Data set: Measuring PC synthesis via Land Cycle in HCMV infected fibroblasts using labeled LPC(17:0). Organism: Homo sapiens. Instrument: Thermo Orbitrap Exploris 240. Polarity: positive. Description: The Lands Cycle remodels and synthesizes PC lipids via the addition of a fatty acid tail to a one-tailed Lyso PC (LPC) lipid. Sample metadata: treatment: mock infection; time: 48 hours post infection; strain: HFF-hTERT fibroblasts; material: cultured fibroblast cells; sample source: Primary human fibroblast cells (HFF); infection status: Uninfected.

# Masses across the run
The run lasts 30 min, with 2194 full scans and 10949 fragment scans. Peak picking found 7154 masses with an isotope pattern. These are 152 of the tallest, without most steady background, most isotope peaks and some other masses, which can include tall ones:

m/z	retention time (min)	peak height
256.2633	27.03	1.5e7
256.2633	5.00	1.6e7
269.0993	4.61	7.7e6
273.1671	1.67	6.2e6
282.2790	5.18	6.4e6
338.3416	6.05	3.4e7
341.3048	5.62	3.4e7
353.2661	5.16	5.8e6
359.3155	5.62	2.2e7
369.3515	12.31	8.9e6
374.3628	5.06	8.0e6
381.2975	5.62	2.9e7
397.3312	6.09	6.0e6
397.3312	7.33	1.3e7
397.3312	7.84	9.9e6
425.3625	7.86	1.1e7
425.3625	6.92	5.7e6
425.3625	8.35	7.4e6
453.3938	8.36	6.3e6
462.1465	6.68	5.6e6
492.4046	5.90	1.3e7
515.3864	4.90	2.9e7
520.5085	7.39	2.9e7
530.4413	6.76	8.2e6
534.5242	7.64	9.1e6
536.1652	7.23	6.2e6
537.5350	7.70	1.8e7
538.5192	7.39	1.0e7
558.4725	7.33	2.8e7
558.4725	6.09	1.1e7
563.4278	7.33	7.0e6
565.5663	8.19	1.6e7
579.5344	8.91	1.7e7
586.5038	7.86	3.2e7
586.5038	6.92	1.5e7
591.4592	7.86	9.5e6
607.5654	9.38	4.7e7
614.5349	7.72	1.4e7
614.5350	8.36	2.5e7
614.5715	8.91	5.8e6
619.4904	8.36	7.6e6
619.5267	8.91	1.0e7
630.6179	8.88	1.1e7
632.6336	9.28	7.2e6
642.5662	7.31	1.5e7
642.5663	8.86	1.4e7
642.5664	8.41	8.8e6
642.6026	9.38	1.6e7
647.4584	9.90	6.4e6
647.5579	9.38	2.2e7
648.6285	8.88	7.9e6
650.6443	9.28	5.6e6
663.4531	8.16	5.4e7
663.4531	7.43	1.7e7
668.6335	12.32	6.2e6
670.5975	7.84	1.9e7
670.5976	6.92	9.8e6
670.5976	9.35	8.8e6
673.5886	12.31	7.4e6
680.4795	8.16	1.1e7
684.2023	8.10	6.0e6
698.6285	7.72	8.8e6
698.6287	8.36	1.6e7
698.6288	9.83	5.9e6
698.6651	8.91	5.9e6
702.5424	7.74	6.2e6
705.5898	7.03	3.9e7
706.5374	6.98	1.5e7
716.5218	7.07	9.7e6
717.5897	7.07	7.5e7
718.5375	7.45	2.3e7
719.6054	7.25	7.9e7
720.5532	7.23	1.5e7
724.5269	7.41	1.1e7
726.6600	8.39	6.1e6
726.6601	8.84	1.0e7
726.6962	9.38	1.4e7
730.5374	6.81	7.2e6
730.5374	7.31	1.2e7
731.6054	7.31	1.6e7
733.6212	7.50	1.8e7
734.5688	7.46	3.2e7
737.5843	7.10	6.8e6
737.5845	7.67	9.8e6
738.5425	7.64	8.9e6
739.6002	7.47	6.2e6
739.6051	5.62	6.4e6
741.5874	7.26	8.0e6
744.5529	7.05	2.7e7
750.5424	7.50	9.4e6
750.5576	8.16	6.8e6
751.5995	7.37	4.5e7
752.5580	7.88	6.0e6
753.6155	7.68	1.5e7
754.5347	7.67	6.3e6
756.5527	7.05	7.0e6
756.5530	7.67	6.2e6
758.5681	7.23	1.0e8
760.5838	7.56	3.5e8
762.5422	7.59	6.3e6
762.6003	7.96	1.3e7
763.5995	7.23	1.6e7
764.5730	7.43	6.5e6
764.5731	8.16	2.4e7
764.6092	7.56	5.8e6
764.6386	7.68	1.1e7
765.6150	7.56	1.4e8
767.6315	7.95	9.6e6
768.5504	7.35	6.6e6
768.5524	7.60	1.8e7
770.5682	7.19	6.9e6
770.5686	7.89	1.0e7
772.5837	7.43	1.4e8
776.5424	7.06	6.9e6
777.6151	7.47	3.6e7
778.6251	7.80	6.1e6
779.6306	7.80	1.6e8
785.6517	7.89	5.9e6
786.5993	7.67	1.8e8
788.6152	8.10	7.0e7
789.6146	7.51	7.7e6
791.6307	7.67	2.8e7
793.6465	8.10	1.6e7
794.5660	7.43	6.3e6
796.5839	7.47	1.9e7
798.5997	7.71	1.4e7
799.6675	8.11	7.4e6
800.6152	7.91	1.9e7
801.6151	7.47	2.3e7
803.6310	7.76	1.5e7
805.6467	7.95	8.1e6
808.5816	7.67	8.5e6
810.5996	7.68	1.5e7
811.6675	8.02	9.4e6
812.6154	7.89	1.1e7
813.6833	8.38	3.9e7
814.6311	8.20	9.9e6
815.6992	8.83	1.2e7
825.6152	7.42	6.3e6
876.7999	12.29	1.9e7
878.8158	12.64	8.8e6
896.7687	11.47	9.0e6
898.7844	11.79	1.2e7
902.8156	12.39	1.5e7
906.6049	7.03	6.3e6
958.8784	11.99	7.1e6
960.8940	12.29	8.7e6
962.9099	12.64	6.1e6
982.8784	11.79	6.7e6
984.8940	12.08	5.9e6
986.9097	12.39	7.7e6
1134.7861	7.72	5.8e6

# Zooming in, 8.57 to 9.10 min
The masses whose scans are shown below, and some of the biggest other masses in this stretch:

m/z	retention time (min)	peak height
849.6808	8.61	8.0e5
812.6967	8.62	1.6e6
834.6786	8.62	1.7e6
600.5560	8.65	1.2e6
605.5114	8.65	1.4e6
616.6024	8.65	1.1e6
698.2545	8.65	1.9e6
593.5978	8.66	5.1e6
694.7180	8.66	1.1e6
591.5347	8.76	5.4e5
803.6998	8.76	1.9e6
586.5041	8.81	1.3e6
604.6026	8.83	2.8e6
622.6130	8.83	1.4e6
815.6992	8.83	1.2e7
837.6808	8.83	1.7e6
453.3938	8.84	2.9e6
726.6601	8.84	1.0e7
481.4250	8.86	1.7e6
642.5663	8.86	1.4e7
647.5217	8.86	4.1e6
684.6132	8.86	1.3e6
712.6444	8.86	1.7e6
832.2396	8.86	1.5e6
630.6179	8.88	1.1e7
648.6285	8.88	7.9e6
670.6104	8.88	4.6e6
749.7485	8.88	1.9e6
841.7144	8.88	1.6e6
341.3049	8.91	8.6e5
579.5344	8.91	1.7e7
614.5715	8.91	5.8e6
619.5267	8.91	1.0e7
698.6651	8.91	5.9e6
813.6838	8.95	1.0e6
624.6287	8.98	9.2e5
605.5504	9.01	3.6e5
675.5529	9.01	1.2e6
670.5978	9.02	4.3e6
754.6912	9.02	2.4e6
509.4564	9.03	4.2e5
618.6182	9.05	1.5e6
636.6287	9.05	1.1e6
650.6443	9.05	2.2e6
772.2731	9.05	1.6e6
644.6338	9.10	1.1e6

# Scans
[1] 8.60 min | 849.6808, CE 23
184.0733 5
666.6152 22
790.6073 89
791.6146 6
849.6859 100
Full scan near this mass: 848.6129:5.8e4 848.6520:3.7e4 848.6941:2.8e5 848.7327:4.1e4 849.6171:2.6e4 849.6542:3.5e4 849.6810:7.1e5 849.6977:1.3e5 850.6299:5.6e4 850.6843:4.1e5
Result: Lipid SM 43:2;O2 (C48H95N2O6P, [M+Na]+); chains and positions are not fixed. (p = 0.99)

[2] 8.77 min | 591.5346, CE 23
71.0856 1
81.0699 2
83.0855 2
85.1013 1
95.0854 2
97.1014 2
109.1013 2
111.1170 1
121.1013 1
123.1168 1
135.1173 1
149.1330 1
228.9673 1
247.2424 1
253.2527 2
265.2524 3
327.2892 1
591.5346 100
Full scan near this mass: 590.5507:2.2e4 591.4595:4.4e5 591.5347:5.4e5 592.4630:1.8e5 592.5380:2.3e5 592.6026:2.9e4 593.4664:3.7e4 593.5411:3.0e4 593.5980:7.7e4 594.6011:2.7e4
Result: Assigned ions: 265.2524 C18H33O+, 253.2527 C17H33O+, 109.1013 C8H13+, 95.0854 C7H11+, 83.0855 C6H11+, 81.0699 C6H9+. Ion C38H71O4+, likely [M+H-H2O]+ of C38H72O5; structure open. (p = 0.99)

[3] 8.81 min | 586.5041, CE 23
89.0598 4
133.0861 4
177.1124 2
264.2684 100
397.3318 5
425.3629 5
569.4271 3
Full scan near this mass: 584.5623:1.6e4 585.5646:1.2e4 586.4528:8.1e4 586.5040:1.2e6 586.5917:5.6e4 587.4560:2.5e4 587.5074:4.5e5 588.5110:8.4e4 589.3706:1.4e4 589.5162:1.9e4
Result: Ion formula C34H68NO6+; adduct and structure open. (p = 0.95)

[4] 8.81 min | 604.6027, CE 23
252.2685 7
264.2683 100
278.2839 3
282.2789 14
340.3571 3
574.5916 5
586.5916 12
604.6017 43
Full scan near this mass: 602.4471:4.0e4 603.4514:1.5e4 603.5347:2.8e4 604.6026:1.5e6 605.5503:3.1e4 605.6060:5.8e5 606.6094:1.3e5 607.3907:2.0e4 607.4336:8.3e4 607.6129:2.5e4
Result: Fragments: 586.5916 C40H76NO+, 282.2789 C18H36NO+, 264.2683 C18H34N+. Ion formula C40H78NO2+; adduct and structure open. (p = 1.00)

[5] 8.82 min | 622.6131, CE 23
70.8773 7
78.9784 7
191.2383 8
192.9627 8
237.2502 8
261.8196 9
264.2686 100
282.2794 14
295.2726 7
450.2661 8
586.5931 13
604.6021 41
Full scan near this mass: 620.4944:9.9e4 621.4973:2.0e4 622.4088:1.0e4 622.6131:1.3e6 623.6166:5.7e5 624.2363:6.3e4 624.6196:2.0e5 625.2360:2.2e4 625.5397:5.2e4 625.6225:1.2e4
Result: The fragments point to ceramide: Cer 18:1;O2/22:0, C40H79NO3, [M+H]+. Double-bond positions are not determined.

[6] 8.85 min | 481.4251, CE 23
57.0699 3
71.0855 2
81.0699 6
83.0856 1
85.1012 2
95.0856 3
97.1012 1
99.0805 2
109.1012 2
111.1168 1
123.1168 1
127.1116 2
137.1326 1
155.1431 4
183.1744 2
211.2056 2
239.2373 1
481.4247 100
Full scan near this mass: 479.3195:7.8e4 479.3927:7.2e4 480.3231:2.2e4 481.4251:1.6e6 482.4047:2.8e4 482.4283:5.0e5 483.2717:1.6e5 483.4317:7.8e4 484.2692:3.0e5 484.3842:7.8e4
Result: Tentative composition C30H57O4+.

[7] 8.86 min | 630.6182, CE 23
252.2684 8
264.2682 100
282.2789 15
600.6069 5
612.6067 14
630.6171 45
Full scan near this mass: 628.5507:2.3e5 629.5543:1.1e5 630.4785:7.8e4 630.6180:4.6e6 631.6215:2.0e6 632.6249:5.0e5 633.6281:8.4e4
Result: Ion formula C42H80NO2+; adduct and structure open. (p = 1.00)

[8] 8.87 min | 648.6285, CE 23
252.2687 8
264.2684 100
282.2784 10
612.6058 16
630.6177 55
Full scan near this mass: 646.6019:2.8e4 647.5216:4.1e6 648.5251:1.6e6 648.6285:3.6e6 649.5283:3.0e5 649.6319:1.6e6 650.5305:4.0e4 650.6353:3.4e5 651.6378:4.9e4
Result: Cer 18:1;O2/24:1, C42H81NO3, [M+H]+; ceramide by its class-specific fragments. Double-bond positions are not determined.

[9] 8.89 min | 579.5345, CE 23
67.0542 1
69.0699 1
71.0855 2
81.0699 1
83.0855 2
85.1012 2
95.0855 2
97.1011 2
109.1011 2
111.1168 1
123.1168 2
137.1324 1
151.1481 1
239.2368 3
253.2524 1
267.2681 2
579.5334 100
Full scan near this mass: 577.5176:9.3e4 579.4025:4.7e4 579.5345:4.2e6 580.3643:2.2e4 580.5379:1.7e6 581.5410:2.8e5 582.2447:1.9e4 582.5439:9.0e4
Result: Ion C37H71O4+, likely [M+H-H2O]+ of C37H72O5; structure open. (p = 0.90)

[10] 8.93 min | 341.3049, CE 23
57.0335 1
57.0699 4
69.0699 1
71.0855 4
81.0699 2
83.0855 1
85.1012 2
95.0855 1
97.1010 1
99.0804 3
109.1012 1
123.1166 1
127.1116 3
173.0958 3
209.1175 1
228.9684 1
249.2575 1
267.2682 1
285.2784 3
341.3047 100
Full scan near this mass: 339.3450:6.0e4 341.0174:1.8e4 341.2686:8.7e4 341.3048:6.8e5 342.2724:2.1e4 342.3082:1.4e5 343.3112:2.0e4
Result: Fragments: 127.1116 C8H15O+, 71.0855 C5H11+, 57.0699 C4H9+. Ion formula C21H41O3+; adduct and structure open. (p = 1.00) Likely class: Glycerolipids. Possibly formed in the source.

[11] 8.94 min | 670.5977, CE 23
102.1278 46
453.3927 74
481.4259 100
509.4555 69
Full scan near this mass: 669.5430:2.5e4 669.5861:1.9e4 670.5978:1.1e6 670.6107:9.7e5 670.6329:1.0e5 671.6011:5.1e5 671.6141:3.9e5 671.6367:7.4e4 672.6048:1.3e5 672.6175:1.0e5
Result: Fragment formulas: 509.4555 C32H61O4+, 481.4259 C30H57O4+, 453.3927 C28H53O4+. Ion formula C40H80NO6+; adduct and structure open. (p = 0.99) Likely class: Glycerolipids.

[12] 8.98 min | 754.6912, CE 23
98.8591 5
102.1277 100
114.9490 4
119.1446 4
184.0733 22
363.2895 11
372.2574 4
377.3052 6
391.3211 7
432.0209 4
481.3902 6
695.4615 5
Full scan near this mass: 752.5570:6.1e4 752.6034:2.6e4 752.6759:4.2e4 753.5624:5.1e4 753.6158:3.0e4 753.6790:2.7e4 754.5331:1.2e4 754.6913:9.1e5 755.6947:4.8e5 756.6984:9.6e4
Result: Assigned product ions: 391.3211 C25H43O3+, 377.3052 C24H41O3+, 363.2895 C23H39O3+. Ion formula C46H92NO6+; adduct and structure open. (p = 0.90)

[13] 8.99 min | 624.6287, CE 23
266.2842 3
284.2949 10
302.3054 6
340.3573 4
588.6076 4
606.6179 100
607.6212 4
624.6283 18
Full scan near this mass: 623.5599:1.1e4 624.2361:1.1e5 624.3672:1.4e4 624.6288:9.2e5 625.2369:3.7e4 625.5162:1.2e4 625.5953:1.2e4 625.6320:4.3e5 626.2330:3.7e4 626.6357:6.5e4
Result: Cer 40:0;O2, C40H81NO3, [M+H]+ (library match). Sum composition; the individual chains are not resolved.

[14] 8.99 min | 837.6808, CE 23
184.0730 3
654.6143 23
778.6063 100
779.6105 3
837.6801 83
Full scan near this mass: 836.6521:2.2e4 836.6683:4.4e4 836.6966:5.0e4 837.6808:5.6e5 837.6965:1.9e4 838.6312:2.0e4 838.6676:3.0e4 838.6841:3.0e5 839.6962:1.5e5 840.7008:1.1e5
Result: Ion C47H95N2NaO6P+, likely [M+Na]+ of C47H95N2O6P; structure open. (p = 0.92) Likely class: Sphingolipids.

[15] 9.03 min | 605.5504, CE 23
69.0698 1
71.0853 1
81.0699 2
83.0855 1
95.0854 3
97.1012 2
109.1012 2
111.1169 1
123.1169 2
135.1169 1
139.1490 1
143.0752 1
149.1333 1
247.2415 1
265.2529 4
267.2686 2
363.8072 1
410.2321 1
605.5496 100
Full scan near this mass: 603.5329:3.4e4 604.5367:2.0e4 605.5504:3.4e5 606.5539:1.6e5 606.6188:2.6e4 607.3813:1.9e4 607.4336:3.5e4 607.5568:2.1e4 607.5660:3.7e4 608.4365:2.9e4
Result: Ion formula C39H73O4+; adduct and structure open. (p = 1.00)

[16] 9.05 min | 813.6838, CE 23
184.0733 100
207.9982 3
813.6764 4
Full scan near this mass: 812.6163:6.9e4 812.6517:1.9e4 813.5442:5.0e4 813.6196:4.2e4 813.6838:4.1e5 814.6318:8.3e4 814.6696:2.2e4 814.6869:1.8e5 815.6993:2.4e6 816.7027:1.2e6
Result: Ion C47H94N2O6P+, likely [M+H]+ of C47H93N2O6P; structure open. (p = 0.97) Likely class: Sphingolipids.

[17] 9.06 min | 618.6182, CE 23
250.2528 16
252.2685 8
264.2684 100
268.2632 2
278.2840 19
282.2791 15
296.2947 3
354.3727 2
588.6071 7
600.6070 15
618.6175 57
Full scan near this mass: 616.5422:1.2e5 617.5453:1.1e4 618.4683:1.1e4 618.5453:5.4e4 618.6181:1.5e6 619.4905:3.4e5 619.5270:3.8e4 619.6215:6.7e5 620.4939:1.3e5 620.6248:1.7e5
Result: Ion formula C41H80NO2+; adduct and structure open. (p = 1.00)

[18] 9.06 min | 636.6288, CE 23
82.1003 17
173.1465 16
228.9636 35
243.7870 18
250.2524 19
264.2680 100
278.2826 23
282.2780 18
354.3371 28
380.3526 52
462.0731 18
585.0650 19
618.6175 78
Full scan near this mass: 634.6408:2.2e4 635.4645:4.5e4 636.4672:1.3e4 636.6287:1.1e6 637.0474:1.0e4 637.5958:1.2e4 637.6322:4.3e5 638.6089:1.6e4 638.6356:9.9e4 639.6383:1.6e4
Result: ceramide; Cer 18:1;O2/23:0; C41H81NO3; [M+H]+. Double-bond positions are not determined.

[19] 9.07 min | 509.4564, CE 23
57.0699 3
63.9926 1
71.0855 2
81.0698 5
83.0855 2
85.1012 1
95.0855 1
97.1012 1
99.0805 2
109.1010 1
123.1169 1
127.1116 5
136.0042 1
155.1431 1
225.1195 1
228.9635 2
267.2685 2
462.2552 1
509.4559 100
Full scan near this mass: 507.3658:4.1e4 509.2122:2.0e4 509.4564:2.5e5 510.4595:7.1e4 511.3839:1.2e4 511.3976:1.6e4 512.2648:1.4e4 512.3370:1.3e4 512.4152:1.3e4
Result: Ion formula C32H61O4+; adduct and structure open. Possibly formed in the source. (p = 0.99)

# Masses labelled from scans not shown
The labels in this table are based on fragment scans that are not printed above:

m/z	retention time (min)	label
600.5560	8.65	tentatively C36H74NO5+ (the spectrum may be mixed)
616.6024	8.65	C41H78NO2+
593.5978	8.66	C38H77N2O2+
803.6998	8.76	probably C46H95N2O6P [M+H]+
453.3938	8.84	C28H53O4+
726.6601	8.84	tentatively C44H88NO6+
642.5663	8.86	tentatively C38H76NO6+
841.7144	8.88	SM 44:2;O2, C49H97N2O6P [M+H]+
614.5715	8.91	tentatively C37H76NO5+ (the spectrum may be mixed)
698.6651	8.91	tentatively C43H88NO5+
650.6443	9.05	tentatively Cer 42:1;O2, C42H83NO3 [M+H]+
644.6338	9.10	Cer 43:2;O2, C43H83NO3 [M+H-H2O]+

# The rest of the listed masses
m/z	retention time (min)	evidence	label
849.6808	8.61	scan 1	SM 43:2;O2, C48H95N2O6P [M+Na]+
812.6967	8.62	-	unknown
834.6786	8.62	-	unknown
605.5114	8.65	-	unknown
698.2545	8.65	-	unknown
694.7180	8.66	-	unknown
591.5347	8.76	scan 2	probably C38H72O5 [M+H-H2O]+
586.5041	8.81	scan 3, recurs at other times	C34H68NO6+ (perhaps background, or a peak's tail)
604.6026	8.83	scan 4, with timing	probably [M+H-H2O]+ of the molecule that gives 622.6130 (Cer 18:1;O2/22:0)
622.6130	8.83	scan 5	Cer 18:1;O2/22:0, C40H79NO3 [M+H]+
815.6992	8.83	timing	probably [M+H]+ of the molecule that gives 837.6808 (C47H95N2O6P)
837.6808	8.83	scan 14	probably C47H95N2O6P [M+Na]+
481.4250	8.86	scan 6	tentatively C30H57O4+
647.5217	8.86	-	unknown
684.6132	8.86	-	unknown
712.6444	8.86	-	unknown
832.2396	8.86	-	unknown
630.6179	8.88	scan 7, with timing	probably [M+H-H2O]+ of the molecule that gives 648.6285 (Cer 18:1;O2/24:1)
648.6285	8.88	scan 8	Cer 18:1;O2/24:1, C42H81NO3 [M+H]+
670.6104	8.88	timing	probably [M+Na]+ of the molecule that gives 648.6285 (Cer 18:1;O2/24:1)
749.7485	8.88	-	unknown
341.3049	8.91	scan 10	C21H41O3+
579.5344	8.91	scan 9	probably C37H72O5 [M+H-H2O]+
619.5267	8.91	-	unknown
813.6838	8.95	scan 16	probably C47H93N2O6P [M+H]+
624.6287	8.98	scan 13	putatively Cer 40:0;O2, C40H81NO3 [M+H]+
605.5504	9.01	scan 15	C39H73O4+
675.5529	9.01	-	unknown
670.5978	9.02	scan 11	C40H80NO6+
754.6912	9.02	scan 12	C46H92NO6+
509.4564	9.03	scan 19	C32H61O4+
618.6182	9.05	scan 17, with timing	probably [M+H-H2O]+ of the molecule that gives 636.6287 (Cer 18:1;O2/23:0)
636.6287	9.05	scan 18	Cer 18:1;O2/23:0, C41H81NO3 [M+H]+
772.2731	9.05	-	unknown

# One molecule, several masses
- At 8.83 min, 2 masses probably come from one molecule, Cer 18:1;O2/22:0 (C40H79NO3): 622.6130 [M+H]+ and 604.6026 [M+H-H2O]+.
- At 8.83 min, 2 masses probably come from one molecule, C47H95N2O6P: 837.6808 [M+Na]+ and 815.6992 [M+H]+.
- At 8.88 min, 3 masses probably come from one molecule, Cer 18:1;O2/24:1 (C42H81NO3): 648.6285 [M+H]+, 670.6104 [M+Na]+ and 630.6179 [M+H-H2O]+.
- At 9.05 min, 2 masses probably come from one molecule, Cer 18:1;O2/23:0 (C41H81NO3): 636.6287 [M+H]+ and 618.6182 [M+H-H2O]+.